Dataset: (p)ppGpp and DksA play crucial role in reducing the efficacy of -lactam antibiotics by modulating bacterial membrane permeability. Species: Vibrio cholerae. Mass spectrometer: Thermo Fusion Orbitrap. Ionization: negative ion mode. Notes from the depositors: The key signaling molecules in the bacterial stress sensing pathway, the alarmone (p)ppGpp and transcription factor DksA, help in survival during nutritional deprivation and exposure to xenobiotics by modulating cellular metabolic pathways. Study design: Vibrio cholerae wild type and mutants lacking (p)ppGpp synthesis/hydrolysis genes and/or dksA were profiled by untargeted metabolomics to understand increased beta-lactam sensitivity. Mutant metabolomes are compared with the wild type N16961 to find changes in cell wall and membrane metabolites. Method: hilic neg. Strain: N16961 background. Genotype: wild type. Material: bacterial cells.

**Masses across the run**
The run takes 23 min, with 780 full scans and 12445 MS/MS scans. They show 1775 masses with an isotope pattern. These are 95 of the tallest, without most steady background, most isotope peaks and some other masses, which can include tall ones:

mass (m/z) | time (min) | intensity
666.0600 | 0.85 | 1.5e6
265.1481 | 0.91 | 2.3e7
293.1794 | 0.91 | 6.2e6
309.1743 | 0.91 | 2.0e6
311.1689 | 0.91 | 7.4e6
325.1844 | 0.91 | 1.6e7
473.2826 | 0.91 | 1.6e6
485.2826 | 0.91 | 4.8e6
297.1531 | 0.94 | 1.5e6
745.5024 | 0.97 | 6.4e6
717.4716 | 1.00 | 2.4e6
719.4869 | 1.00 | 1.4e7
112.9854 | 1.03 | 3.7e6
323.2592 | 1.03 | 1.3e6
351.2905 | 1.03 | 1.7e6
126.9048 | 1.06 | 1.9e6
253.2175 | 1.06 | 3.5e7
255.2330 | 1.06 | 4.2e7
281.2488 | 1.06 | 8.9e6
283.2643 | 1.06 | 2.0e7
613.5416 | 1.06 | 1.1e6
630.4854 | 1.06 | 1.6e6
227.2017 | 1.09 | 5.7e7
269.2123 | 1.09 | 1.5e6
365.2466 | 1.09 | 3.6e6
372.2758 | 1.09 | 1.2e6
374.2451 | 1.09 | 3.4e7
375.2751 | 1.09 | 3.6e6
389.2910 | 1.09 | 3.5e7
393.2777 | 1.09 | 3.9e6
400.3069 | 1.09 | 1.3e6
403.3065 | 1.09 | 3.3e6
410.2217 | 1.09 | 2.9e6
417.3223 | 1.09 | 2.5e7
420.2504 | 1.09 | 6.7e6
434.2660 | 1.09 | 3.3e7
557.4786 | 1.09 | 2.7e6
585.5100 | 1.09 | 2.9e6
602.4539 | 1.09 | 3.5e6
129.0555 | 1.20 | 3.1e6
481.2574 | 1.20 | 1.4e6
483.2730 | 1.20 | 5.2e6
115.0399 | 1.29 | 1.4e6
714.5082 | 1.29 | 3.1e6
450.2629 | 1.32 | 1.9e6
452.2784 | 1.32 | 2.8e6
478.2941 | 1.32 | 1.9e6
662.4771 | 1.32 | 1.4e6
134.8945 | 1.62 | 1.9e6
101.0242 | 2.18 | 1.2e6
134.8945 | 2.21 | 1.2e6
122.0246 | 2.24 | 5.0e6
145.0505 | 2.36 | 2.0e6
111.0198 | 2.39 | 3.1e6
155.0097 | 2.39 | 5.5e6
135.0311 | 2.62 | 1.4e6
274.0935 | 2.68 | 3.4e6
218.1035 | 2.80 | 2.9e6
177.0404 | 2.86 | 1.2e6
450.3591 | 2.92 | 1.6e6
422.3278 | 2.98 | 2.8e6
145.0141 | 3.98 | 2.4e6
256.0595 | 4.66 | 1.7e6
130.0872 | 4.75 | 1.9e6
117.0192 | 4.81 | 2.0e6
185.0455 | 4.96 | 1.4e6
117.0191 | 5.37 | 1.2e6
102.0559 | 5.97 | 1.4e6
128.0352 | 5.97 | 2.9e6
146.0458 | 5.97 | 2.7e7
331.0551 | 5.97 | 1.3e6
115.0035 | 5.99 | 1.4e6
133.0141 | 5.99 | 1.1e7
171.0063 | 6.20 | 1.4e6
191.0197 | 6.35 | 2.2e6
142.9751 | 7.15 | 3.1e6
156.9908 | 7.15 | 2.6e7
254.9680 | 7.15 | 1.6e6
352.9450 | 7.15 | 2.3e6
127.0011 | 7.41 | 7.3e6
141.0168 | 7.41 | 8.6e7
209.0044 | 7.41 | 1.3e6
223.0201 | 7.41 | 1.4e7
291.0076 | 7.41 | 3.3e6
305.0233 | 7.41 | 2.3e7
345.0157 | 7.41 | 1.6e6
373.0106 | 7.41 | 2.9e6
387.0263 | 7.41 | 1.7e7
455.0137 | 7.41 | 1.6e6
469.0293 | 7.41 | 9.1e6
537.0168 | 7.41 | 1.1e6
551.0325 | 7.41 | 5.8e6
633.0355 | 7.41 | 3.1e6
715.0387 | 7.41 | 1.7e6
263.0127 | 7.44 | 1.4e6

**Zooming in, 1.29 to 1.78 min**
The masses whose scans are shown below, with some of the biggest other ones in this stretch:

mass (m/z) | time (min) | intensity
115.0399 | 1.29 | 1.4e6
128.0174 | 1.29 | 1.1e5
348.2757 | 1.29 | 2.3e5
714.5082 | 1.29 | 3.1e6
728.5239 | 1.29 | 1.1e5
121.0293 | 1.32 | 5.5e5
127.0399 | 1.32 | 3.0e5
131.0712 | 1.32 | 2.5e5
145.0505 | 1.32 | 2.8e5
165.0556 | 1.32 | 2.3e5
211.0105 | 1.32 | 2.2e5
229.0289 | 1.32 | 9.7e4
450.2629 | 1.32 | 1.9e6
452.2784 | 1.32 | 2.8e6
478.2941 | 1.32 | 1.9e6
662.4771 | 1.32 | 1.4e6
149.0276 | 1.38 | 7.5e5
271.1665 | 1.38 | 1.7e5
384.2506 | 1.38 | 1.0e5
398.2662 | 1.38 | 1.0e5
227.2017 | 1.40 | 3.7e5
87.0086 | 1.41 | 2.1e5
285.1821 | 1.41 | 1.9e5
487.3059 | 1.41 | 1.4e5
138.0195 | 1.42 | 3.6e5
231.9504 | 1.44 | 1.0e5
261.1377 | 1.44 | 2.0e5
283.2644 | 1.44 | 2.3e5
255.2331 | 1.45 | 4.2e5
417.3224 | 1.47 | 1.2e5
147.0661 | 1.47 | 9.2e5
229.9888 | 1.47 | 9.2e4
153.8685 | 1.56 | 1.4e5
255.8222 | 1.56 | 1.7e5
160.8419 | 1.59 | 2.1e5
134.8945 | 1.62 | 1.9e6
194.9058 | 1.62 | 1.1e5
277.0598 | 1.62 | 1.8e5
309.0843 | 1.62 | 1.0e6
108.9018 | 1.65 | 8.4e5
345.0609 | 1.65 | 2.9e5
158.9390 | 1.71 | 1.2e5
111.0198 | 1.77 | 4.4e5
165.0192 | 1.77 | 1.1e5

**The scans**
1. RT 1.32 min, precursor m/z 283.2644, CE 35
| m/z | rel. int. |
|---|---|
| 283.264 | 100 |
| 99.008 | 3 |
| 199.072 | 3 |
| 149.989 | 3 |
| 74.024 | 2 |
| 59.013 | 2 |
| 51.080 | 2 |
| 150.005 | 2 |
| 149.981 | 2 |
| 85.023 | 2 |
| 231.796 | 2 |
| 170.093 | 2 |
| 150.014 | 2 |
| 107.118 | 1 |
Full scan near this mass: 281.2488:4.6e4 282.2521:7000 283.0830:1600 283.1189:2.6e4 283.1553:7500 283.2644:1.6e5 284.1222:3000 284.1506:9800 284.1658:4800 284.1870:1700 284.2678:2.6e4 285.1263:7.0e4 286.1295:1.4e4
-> Best ion formula, uncertain: C18H35O2-.

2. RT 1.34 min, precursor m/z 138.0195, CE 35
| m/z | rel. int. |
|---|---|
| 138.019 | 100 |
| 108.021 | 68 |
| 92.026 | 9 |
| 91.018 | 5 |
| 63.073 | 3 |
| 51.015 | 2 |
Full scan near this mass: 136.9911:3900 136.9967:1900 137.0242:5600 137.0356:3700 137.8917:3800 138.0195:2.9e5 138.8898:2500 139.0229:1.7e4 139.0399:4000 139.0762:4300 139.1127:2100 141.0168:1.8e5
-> Likely formula C6H5NO3 ([M-H]-, ion C6H4NO3-).

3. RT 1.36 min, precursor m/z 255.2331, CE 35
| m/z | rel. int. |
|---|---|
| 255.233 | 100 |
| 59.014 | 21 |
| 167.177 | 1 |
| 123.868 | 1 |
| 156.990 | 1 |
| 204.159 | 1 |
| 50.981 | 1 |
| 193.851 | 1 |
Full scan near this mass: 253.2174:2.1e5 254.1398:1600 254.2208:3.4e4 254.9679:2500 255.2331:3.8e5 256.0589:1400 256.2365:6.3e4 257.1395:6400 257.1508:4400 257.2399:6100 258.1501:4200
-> Composition C16H31O2-; not identified further. Possibly formed in the source. Estimated probability 0.94.
Peak formulas, by exact mass:
  255.233 = C16H31O2- (precursor)
  59.014 = C2H3O2-

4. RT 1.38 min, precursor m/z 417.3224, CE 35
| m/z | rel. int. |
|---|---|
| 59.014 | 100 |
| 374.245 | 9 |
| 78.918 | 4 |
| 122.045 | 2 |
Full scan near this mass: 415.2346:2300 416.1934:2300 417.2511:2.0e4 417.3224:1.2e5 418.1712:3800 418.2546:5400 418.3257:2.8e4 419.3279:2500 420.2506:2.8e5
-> Composition C23H45O6-; not identified further. Estimated probability 0.98.
Peak formulas, by exact mass:
  59.014 = C2H3O2-

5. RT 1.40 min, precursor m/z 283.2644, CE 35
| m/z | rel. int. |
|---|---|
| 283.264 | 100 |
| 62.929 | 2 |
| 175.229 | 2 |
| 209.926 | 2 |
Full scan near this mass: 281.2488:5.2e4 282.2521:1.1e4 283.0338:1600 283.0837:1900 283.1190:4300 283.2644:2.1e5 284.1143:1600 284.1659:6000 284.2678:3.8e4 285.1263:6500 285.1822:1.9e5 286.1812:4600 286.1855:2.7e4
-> Best ion formula, uncertain: C18H35O2-.

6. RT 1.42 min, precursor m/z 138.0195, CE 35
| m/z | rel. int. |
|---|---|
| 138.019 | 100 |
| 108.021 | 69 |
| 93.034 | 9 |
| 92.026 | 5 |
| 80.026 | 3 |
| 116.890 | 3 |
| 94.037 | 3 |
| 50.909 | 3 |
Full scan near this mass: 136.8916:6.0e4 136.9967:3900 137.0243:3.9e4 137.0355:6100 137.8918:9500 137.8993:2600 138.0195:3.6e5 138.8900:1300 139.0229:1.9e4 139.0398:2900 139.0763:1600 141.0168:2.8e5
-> Likely formula C6H5NO3 ([M-H]-, ion C6H4NO3-).

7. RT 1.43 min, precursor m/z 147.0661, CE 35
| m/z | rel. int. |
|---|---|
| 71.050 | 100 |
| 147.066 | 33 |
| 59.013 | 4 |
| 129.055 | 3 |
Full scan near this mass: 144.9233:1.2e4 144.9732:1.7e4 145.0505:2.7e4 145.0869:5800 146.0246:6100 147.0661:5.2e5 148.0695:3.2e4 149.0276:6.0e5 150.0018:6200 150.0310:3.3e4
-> Composition C6H11O4-; not identified further. Estimated probability 0.99.
Peak formulas, by exact mass:
  147.066 = C6H11O4- (precursor)
  71.050 = C4H7O- (C2H4O3 lost)

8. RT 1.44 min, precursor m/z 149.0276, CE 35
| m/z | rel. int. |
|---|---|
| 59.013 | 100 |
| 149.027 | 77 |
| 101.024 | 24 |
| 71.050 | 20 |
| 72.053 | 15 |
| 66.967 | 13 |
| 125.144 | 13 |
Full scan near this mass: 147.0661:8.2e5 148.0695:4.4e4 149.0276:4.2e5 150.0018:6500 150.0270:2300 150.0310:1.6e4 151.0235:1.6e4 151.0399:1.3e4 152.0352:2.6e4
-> Best ion formula, uncertain: C5H9O3S-. Estimated probability 0.72.
Peak formulas, by exact mass:
  149.027 = C5H9O3S- (precursor)
  101.024 = C4H5O3- (CH4S lost)
  71.050 = C4H7O- (CH2O2S lost)
  59.013 = C2H3O2- (C3H6OS lost)

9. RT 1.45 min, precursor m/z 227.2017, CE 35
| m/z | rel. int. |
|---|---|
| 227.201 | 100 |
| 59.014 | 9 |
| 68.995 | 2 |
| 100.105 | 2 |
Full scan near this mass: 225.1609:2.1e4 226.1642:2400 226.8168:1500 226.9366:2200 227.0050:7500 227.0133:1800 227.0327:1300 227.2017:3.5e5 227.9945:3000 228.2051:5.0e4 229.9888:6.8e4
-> Composition C14H27O2-; not identified further. Possibly formed in the source. Estimated probability 1.00.
Peak formulas, by exact mass:
  227.201 = C14H27O2- (precursor)
  59.014 = C2H3O2-

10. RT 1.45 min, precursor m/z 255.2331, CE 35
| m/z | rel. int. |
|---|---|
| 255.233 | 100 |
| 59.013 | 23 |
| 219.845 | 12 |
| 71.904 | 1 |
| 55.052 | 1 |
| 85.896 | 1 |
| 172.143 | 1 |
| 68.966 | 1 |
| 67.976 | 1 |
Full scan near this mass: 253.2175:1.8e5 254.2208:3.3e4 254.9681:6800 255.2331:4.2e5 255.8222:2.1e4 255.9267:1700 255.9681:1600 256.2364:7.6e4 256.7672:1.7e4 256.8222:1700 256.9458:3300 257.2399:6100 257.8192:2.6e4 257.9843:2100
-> Composition C16H31O2-; not identified further. Possibly formed in the source. Estimated probability 0.98.
Peak formulas, by exact mass:
  255.233 = C16H31O2- (precursor)
  59.013 = C2H3O2-

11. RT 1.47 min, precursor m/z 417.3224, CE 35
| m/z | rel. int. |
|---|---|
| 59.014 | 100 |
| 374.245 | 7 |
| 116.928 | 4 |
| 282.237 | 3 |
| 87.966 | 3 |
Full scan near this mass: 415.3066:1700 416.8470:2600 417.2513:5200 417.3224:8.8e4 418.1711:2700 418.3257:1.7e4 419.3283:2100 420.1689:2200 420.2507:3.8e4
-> Composition C23H45O6-; not identified further. Estimated probability 0.98.
Peak formulas, by exact mass:
  59.014 = C2H3O2-

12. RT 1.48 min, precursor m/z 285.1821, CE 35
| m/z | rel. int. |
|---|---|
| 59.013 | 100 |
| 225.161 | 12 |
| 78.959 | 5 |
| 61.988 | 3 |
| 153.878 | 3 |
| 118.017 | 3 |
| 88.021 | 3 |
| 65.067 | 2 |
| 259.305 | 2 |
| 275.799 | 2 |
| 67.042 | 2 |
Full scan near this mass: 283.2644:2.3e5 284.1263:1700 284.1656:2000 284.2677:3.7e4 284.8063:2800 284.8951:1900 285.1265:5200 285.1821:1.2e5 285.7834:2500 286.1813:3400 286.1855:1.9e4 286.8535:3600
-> Best ion formula, uncertain: C14H25N2O4-. Estimated probability 0.77.
Peak formulas, by exact mass:
  225.161 = C12H21N2O2- (C2H4O2 lost)
  59.013 = C2H3O2-

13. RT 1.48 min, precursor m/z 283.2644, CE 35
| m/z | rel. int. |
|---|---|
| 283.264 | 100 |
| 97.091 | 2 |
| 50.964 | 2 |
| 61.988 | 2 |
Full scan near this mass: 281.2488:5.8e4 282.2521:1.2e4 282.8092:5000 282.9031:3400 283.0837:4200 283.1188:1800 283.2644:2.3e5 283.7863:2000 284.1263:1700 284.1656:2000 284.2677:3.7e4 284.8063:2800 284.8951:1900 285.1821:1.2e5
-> Best ion formula, uncertain: C18H35O2-.

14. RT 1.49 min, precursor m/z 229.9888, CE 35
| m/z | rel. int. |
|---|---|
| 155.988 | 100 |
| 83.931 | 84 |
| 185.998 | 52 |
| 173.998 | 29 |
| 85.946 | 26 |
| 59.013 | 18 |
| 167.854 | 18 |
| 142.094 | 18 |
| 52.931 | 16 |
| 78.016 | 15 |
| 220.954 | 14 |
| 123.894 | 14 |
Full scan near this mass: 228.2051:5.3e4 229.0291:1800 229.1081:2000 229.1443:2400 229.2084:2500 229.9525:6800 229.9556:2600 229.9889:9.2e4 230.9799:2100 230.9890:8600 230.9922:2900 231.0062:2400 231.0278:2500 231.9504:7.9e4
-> Mass differences fit CO2 to 185.998, C2H2O3 to 155.988, C6H10O4 to 83.931.

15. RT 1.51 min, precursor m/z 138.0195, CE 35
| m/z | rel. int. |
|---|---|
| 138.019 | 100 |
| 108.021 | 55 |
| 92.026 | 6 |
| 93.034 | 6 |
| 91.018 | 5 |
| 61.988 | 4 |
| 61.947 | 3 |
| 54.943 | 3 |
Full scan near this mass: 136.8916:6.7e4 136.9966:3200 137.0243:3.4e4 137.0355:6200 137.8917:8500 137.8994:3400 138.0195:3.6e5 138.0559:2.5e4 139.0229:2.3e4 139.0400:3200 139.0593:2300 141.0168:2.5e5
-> Likely formula C6H5NO3 ([M-H]-, ion C6H4NO3-).

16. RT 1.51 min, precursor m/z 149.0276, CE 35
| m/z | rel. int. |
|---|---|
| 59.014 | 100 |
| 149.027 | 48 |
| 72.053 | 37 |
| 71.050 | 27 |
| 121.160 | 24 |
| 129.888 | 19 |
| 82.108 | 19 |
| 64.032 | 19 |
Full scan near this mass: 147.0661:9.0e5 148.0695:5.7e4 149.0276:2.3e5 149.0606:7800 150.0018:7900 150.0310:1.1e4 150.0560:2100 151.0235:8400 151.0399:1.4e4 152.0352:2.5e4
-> Best ion formula, uncertain: C5H9O3S-. Estimated probability 0.72.
Structure candidates for C5H10O3S [M-H]-, most likely first:
  O=C(O)CC(O)CCS (in silico) (0.17)
  not listed (0.83)
Peak formulas, by exact mass:
  149.027 = C5H9O3S- (precursor)
  71.050 = C4H7O- (CH2O2S lost)
  64.032 = C5H4-•
  59.014 = C2H3O2- (C3H6OS lost)

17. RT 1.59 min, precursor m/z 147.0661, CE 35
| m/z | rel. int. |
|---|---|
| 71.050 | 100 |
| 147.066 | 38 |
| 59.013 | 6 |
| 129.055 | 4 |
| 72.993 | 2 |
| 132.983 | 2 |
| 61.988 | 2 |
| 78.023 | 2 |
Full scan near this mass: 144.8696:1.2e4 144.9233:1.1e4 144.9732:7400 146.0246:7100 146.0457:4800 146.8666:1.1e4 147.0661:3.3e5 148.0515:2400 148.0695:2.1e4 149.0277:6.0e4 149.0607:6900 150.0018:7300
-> Composition C6H11O4-; not identified further. Estimated probability 0.99.
Peak formulas, by exact mass:
  147.066 = C6H11O4- (precursor)
  71.050 = C4H7O- (C2H4O3 lost)
  59.013 = C2H3O2- (C4H8O2 lost)

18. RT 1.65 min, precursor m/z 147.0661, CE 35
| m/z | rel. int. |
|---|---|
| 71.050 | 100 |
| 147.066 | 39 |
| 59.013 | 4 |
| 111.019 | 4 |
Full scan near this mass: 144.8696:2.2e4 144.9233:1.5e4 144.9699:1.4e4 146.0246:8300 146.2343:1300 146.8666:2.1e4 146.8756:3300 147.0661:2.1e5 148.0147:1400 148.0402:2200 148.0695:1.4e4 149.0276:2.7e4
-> Composition C6H11O4-; not identified further. Estimated probability 1.00.
Peak formulas, by exact mass:
  147.066 = C6H11O4- (precursor)
  71.050 = C4H7O- (C2H4O3 lost)
  59.013 = C2H3O2- (C4H8O2 lost)

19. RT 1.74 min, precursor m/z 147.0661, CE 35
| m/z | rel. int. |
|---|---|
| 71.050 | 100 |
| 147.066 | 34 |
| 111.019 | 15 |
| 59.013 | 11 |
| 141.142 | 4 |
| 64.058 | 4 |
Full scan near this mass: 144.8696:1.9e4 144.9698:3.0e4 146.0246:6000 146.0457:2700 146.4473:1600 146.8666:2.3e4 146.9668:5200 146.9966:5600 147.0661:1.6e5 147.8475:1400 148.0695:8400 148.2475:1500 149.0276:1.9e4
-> Composition C6H11O4-; not identified further. Estimated probability 0.98.
Peak formulas, by exact mass:
  147.066 = C6H11O4- (precursor)
  71.050 = C4H7O- (C2H4O3 lost)
  59.013 = C2H3O2- (C4H8O2 lost)

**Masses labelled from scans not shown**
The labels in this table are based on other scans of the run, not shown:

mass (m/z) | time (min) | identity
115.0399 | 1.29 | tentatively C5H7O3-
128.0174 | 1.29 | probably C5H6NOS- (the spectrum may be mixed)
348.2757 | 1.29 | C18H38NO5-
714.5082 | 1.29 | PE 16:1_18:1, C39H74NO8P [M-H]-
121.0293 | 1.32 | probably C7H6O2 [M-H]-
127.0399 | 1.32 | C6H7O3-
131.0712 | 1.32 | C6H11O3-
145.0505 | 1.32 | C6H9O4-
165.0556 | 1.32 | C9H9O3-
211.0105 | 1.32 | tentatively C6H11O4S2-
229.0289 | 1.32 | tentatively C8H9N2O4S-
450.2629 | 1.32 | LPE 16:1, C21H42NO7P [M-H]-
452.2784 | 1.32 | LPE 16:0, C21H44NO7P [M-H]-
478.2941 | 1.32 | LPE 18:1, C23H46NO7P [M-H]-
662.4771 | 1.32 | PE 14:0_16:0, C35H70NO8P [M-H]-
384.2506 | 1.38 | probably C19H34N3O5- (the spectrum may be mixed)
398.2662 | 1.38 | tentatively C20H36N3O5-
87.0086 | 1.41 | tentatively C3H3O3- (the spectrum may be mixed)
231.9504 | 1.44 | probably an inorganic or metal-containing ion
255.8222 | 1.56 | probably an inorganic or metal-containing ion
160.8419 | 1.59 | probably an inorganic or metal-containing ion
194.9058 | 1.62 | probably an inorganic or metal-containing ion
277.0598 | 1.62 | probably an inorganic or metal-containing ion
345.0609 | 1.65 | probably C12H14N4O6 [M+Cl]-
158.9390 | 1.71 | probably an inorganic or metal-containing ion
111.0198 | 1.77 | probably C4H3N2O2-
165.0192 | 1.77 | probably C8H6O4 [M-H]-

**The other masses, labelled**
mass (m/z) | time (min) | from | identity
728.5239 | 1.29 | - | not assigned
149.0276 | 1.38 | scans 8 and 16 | tentatively C5H9O3S-
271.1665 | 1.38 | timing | probably [M+HCOO]- of the molecule that gives 285.1821 (tentatively C12H22N2O2)
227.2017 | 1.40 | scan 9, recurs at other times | C14H27O2- (perhaps background, or a peak's tail)
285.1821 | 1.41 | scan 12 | tentatively C14H25N2O4-, which with 271.1665 and 261.1377 fits [M+CH3COO]- of C12H22N2O2
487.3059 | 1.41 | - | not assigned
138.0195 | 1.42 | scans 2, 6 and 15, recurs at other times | probably C6H5NO3 [M-H]- (perhaps background, or a peak's tail)
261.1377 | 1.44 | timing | probably [M+Cl]- of the molecule that gives 285.1821 (tentatively C12H22N2O2)
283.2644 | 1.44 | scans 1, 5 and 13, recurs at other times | tentatively C18H35O2- (perhaps background, or a peak's tail)
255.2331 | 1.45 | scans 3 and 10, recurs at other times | C16H31O2- (perhaps background, or a peak's tail)
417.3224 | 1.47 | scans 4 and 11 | C23H45O6-
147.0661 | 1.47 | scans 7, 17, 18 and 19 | C6H11O4-
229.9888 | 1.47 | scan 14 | not assigned
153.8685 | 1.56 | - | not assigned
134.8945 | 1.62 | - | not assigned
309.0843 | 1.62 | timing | probably [M-H]- of the molecule that gives 345.0609 (C12H14N4O6)
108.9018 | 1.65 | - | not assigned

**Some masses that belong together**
- At 1.41 min, 3 masses probably come from one molecule, C12H22N2O2: 285.1821 [M+CH3COO]-, 271.1665 [M+HCOO]- and 261.1377 [M+Cl]-.
- At 1.65 min, 2 masses probably come from one molecule, C12H14N4O6: 345.0609 [M+Cl]- and 309.0843 [M-H]-.